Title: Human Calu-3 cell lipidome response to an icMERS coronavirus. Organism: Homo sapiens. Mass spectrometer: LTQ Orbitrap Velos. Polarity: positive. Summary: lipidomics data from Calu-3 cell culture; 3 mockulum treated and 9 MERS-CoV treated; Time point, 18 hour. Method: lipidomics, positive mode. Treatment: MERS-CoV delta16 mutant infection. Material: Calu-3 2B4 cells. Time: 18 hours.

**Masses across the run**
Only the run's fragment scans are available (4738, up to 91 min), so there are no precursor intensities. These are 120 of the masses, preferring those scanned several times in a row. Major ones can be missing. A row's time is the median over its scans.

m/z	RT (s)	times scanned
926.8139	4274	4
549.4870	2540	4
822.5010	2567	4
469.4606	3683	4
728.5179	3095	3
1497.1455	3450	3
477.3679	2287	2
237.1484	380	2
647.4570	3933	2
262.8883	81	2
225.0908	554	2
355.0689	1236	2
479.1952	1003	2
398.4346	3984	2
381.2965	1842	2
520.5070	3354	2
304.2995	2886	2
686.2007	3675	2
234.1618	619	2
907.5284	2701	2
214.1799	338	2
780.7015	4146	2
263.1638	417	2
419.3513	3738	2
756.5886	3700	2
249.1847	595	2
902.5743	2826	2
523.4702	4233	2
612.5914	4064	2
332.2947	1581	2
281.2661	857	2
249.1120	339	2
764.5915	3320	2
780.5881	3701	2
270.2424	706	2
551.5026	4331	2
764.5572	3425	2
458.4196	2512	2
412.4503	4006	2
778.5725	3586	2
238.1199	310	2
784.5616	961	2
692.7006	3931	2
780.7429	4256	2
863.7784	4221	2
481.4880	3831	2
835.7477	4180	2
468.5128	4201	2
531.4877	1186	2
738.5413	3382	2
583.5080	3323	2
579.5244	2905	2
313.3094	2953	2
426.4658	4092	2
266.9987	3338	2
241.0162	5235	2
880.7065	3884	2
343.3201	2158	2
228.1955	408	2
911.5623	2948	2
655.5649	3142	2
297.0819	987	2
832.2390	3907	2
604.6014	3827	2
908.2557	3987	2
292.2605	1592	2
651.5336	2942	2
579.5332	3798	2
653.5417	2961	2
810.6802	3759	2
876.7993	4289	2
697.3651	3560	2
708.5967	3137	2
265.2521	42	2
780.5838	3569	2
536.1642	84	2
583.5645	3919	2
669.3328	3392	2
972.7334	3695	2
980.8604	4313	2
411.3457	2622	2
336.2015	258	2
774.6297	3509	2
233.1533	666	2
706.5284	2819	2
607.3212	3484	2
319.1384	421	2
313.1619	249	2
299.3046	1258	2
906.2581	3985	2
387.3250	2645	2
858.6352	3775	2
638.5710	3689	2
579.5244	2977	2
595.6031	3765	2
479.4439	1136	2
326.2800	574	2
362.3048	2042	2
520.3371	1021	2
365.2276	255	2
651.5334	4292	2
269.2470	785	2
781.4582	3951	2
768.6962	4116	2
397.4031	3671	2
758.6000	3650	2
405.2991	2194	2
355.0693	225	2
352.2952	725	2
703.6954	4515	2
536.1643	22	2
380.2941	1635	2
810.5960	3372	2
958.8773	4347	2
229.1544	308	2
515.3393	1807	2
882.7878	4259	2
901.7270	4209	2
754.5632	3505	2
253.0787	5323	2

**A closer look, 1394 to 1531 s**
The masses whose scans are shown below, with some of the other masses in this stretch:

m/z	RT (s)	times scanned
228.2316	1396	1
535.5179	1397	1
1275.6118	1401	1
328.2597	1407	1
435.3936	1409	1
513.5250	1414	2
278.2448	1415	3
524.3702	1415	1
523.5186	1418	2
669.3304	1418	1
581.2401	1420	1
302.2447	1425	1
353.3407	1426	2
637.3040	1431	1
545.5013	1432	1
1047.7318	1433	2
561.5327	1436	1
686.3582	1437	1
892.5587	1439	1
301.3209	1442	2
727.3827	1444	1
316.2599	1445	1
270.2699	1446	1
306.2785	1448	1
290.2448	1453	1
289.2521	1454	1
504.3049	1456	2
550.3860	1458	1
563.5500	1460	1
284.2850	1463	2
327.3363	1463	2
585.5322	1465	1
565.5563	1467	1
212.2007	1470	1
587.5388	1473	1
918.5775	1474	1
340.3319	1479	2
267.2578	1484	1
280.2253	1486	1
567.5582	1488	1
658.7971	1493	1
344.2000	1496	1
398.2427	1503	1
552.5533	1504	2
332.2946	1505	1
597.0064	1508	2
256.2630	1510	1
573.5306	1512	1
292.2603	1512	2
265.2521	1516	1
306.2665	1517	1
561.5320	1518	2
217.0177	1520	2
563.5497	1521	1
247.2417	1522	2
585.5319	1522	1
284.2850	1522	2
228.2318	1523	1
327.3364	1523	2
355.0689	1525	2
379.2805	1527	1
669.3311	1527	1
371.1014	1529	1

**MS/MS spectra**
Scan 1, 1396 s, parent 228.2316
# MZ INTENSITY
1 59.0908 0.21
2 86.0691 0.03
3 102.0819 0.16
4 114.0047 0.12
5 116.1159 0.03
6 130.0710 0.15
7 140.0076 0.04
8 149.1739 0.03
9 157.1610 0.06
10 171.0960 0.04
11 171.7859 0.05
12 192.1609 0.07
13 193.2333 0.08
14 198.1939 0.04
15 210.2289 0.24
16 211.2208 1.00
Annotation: Best ion formula, uncertain: C14H30NO+. A better scan would help confirm this. Much of the strong signal is not assigned to this ion.

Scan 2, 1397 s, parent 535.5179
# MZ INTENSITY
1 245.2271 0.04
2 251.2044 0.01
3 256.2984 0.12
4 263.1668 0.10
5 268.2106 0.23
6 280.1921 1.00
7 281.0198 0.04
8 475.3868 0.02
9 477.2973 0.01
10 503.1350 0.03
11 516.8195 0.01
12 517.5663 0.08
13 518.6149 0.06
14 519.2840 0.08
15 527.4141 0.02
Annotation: Best ion formula, uncertain: C34H67N2O2+. This ion alone may not settle the call.

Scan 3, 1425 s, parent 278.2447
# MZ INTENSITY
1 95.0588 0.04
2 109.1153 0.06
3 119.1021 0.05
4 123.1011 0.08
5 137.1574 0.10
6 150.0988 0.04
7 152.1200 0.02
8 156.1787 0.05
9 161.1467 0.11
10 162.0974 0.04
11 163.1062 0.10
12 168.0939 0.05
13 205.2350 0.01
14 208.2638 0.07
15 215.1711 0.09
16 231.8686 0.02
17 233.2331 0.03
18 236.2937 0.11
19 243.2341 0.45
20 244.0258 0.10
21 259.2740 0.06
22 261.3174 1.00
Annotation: Best ion formula, uncertain: C16H33NNaO+. This ion alone may not settle the call. Much of the strong signal is not assigned to this ion.

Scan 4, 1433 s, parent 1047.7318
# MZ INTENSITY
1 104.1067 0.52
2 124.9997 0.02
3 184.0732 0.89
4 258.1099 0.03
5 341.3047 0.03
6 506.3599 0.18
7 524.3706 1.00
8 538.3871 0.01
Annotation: Composition C52H109N2O14P2+; not identified further. Class: Glycerophospholipids.
Assigned peaks:
  104.1067: C5H14NO+
  184.0732: C5H15NO4P+
  506.3599: C26H53NO6P+

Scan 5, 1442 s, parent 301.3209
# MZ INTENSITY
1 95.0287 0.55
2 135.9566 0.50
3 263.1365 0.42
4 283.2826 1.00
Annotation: Best ion formula, uncertain: C18H41N2O+. This ion alone may not settle the call.

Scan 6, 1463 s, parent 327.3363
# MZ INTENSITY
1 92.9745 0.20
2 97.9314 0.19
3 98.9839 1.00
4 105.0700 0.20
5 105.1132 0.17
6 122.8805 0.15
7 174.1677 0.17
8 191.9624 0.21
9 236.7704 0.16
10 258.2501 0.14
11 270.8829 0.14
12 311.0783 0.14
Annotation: By mass alone: 105.1132 C3H13N4+, 105.0700 C8H9+.

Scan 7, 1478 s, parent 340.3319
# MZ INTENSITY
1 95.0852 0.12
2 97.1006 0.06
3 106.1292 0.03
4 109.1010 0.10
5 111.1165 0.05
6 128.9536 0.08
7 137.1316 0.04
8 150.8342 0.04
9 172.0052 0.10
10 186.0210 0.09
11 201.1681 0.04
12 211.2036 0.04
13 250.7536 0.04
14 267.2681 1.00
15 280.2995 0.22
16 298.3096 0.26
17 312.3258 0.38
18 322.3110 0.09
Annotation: Candidate ion formulas, none certain: C20H42N3O+ 0.78. The first would be C20H41N3O as [M+H]+. Under C20H42N3O+: fragments: 298.3096 C19H40NO+, 280.2995 C19H38N+, 267.2681 C18H35O+, 137.1316 C10H17+, 111.1165 C8H15+, 109.1010 C8H13+, 97.1006 C7H13+, 95.0852 C7H11+.

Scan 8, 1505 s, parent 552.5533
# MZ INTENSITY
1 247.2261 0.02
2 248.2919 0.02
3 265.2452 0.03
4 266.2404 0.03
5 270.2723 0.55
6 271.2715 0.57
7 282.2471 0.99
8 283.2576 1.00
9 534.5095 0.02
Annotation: Best ion formula, uncertain: C35H71N2O2+. What was isolated is the M+1 isotope of that ion.

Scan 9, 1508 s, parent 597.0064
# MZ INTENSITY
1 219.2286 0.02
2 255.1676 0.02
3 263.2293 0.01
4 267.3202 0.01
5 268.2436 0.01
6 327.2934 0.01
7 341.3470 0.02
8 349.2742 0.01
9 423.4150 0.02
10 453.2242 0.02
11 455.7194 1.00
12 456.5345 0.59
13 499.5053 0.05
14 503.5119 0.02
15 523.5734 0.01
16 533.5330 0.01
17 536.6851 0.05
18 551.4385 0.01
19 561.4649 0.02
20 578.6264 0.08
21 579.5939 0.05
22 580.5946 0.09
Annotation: Reads as inorganic or metal-containing ion.

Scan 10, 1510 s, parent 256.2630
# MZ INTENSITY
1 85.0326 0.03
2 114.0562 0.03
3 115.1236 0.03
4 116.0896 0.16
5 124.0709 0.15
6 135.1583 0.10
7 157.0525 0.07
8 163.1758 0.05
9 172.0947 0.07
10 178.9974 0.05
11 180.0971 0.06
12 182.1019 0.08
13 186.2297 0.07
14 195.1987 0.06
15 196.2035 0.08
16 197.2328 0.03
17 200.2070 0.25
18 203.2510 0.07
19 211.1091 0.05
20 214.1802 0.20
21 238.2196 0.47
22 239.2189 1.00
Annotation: Best ion formula, uncertain: C16H34NO+. A better scan would help confirm this. Much of the strong signal is not assigned to this ion.

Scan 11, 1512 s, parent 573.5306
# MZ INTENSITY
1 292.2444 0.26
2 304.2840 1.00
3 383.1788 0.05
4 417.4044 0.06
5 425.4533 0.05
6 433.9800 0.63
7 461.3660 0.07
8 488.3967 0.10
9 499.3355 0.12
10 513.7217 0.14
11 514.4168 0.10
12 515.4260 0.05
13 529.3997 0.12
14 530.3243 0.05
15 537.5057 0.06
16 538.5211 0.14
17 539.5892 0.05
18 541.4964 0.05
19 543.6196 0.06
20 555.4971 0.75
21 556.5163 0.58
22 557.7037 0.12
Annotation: Best ion formula, uncertain: C35H70N2NaO2+. This ion alone may not settle the call.

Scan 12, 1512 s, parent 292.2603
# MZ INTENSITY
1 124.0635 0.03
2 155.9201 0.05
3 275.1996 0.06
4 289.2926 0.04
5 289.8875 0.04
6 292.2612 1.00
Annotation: Best ion formula, uncertain: C17H35NNaO+. This ion alone may not settle the call.

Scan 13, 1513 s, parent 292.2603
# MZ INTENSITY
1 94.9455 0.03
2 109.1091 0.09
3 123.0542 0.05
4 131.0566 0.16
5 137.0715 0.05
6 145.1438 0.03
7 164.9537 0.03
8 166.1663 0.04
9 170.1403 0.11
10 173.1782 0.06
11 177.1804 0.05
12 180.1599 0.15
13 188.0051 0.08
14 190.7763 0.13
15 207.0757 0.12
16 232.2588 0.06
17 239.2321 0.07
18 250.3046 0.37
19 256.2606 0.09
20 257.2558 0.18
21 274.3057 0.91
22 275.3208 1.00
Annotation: Best ion formula, uncertain: C17H35NNaO+. This ion alone may not settle the call. Much of the strong signal is not assigned to this ion.

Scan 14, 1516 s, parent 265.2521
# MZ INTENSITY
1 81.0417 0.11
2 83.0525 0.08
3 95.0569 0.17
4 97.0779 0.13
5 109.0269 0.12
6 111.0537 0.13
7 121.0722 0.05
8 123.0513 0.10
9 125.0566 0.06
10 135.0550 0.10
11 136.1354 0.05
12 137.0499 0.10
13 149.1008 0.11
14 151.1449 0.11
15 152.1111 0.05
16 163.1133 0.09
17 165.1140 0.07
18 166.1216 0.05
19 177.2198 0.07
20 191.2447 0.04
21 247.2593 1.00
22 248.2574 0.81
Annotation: Composition C18H33O+; not identified further. A better scan would help confirm this. Much of the strong signal is not assigned to this ion.

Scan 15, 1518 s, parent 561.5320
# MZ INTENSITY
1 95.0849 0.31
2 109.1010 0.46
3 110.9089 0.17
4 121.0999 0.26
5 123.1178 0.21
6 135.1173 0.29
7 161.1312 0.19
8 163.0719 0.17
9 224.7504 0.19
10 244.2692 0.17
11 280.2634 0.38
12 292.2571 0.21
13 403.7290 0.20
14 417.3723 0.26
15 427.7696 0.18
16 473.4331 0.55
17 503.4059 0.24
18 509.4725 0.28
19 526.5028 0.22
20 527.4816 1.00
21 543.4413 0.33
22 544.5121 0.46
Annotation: Best ion formula, uncertain: C36H69N2O2+. A better scan would help confirm this.

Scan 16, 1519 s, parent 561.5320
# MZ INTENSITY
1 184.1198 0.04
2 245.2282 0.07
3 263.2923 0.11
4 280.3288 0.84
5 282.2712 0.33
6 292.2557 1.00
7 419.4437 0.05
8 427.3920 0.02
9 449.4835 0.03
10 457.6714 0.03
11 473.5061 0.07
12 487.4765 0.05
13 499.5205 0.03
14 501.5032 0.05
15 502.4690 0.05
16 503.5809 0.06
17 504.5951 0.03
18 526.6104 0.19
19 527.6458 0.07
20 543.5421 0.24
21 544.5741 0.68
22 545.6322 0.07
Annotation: Best ion formula, uncertain: C36H69N2O2+. A better scan would help confirm this. Much of the strong signal is not assigned to this ion.

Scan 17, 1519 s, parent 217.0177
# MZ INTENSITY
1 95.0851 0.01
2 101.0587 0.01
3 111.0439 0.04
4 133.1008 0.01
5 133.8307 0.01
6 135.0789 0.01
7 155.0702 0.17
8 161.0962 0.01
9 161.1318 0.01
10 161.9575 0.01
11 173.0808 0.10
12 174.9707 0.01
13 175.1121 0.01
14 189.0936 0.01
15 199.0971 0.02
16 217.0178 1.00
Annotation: By mass alone: 111.0439 C6H7O2+.

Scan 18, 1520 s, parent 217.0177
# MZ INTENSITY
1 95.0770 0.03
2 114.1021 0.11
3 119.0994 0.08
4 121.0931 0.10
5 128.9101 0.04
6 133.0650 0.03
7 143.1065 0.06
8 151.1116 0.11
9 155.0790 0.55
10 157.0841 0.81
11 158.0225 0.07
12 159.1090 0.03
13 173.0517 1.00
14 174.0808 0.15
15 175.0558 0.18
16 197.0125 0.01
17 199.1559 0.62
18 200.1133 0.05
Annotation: Unassigned.

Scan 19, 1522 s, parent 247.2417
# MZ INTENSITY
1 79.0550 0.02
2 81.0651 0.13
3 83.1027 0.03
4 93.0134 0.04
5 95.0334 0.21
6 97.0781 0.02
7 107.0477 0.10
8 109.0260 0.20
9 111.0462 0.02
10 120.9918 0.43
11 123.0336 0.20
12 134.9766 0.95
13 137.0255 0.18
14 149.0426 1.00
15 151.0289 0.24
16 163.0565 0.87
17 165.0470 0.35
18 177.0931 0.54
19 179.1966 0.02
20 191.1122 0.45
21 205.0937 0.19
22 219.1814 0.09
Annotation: Composition C18H31+; not identified further. A better scan would help confirm this. Much of the strong signal is not assigned to this ion.

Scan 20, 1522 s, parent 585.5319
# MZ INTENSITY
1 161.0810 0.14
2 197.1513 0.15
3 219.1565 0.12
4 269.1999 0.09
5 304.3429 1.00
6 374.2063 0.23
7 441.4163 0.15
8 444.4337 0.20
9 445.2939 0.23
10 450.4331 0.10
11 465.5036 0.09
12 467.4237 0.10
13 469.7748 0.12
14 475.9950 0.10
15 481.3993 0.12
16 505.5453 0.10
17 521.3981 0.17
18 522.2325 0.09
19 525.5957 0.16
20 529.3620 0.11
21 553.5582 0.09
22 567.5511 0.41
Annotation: Composition C36H70N2NaO2+; not identified further. This ion alone may not settle the call. Much of the strong signal is not assigned to this ion.

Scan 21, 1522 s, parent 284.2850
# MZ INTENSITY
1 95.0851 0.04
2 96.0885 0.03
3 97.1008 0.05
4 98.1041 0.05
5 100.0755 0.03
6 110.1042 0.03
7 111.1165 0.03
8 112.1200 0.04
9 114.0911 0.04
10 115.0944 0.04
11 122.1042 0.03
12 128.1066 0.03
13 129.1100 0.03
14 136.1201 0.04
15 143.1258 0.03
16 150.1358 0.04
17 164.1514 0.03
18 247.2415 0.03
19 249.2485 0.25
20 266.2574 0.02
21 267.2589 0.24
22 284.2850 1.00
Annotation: Mass differences fit NH3 to 267.2589, H2O + NH3 to 249.2485.

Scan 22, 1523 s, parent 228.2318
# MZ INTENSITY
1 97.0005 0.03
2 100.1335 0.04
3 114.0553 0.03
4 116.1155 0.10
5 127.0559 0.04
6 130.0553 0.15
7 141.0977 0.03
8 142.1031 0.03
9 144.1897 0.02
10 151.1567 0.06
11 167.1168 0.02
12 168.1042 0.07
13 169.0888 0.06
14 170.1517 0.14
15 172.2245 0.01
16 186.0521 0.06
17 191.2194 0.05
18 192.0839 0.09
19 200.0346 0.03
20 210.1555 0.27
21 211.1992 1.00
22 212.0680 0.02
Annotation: Best ion formula, uncertain: C14H30NO+. Much of the strong signal is not assigned to this ion.

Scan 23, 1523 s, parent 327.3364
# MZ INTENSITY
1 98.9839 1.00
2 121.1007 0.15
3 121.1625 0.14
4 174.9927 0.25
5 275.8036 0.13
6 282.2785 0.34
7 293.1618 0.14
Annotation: Composition C20H43N2O+; not identified further. A better scan would help confirm this.

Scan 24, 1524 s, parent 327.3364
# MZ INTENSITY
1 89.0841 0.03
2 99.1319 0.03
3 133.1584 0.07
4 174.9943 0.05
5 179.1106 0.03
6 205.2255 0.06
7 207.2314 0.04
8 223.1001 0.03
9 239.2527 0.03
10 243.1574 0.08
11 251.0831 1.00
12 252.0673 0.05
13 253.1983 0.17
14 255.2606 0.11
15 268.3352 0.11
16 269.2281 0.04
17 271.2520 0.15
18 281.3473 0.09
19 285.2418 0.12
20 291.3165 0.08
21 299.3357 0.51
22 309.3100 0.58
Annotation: Composition C20H43N2O+; not identified further. A better scan would help confirm this. Much of the strong signal is not assigned to this ion.

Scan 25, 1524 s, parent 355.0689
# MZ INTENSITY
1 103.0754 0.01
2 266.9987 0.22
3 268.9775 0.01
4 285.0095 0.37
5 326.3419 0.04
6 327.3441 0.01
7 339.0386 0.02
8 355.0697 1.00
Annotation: Reads as siloxane background ion.

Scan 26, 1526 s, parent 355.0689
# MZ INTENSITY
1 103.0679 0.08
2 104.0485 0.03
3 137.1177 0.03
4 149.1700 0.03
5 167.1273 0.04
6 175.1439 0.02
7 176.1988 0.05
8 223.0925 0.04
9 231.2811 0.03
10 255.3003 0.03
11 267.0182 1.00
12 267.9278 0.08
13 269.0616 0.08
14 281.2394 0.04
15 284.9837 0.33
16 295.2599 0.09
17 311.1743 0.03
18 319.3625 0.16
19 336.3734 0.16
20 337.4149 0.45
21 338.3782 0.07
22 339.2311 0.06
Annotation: Reads as siloxane background ion. A better scan would help confirm this.

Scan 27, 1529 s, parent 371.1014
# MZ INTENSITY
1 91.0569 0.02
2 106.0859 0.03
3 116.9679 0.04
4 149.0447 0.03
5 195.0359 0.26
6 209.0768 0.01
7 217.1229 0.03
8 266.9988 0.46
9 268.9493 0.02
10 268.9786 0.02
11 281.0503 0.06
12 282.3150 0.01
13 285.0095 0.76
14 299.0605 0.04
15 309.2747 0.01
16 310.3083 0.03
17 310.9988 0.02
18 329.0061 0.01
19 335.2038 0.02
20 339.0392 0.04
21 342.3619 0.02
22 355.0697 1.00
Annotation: Reads as siloxane background ion.

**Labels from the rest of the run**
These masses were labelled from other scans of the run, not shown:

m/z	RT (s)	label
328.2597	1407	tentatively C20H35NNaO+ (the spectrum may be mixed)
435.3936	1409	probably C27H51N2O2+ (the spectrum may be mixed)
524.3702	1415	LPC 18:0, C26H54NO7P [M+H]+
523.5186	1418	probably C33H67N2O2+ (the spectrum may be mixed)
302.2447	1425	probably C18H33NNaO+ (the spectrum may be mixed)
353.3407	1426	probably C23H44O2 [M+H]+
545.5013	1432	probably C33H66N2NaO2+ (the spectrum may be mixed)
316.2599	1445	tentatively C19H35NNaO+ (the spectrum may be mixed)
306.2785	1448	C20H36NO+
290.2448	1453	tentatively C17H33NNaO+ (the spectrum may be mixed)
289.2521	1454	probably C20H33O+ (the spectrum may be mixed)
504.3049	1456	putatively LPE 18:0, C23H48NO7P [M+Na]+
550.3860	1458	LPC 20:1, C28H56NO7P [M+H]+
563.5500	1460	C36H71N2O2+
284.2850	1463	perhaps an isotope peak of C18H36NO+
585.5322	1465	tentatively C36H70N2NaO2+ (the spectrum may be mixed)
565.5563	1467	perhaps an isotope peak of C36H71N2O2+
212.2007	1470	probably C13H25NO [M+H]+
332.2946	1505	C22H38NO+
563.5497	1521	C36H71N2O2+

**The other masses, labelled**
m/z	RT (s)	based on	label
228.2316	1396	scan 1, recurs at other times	tentatively C14H30NO+ (the spectrum may be mixed) (perhaps background, or a peak's tail)
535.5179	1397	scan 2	tentatively C34H67N2O2+
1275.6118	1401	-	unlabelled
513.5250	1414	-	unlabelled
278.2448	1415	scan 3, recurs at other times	tentatively C16H33NNaO+ (the spectrum may be mixed) (perhaps background, or a peak's tail)
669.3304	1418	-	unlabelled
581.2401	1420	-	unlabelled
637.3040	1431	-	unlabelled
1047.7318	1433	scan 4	C52H109N2O14P2+
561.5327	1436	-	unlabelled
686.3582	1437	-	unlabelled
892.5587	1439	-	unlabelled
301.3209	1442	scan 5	tentatively C18H41N2O+
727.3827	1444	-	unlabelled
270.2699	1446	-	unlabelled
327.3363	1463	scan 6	unlabelled
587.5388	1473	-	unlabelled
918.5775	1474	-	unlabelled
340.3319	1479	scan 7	unlabelled
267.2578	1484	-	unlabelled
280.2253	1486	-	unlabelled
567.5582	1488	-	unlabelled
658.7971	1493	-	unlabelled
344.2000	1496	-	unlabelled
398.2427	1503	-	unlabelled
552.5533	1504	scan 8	perhaps an isotope peak of C35H71N2O2+
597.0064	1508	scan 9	probably an inorganic or metal-containing ion
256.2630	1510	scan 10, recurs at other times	tentatively C16H34NO+ (the spectrum may be mixed) (perhaps background, or a peak's tail)
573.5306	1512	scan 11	tentatively C35H70N2NaO2+
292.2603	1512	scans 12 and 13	tentatively C17H35NNaO+
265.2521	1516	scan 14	probably C18H33O+ (the spectrum may be mixed)
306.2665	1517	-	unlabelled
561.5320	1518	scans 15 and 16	tentatively C36H69N2O2+
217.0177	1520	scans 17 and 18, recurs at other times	unlabelled (perhaps background, or a peak's tail)
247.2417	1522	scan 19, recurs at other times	probably C18H31+ (the spectrum may be mixed) (perhaps background, or a peak's tail)
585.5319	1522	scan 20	probably C36H70N2NaO2+ (the spectrum may be mixed)
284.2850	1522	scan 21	unlabelled
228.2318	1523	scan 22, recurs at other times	tentatively C14H30NO+ (the spectrum may be mixed) (perhaps background, or a peak's tail)
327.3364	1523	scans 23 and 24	probably C20H43N2O+
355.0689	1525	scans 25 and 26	probably a siloxane background ion
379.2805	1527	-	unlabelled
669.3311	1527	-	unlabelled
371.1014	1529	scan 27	probably a siloxane background ion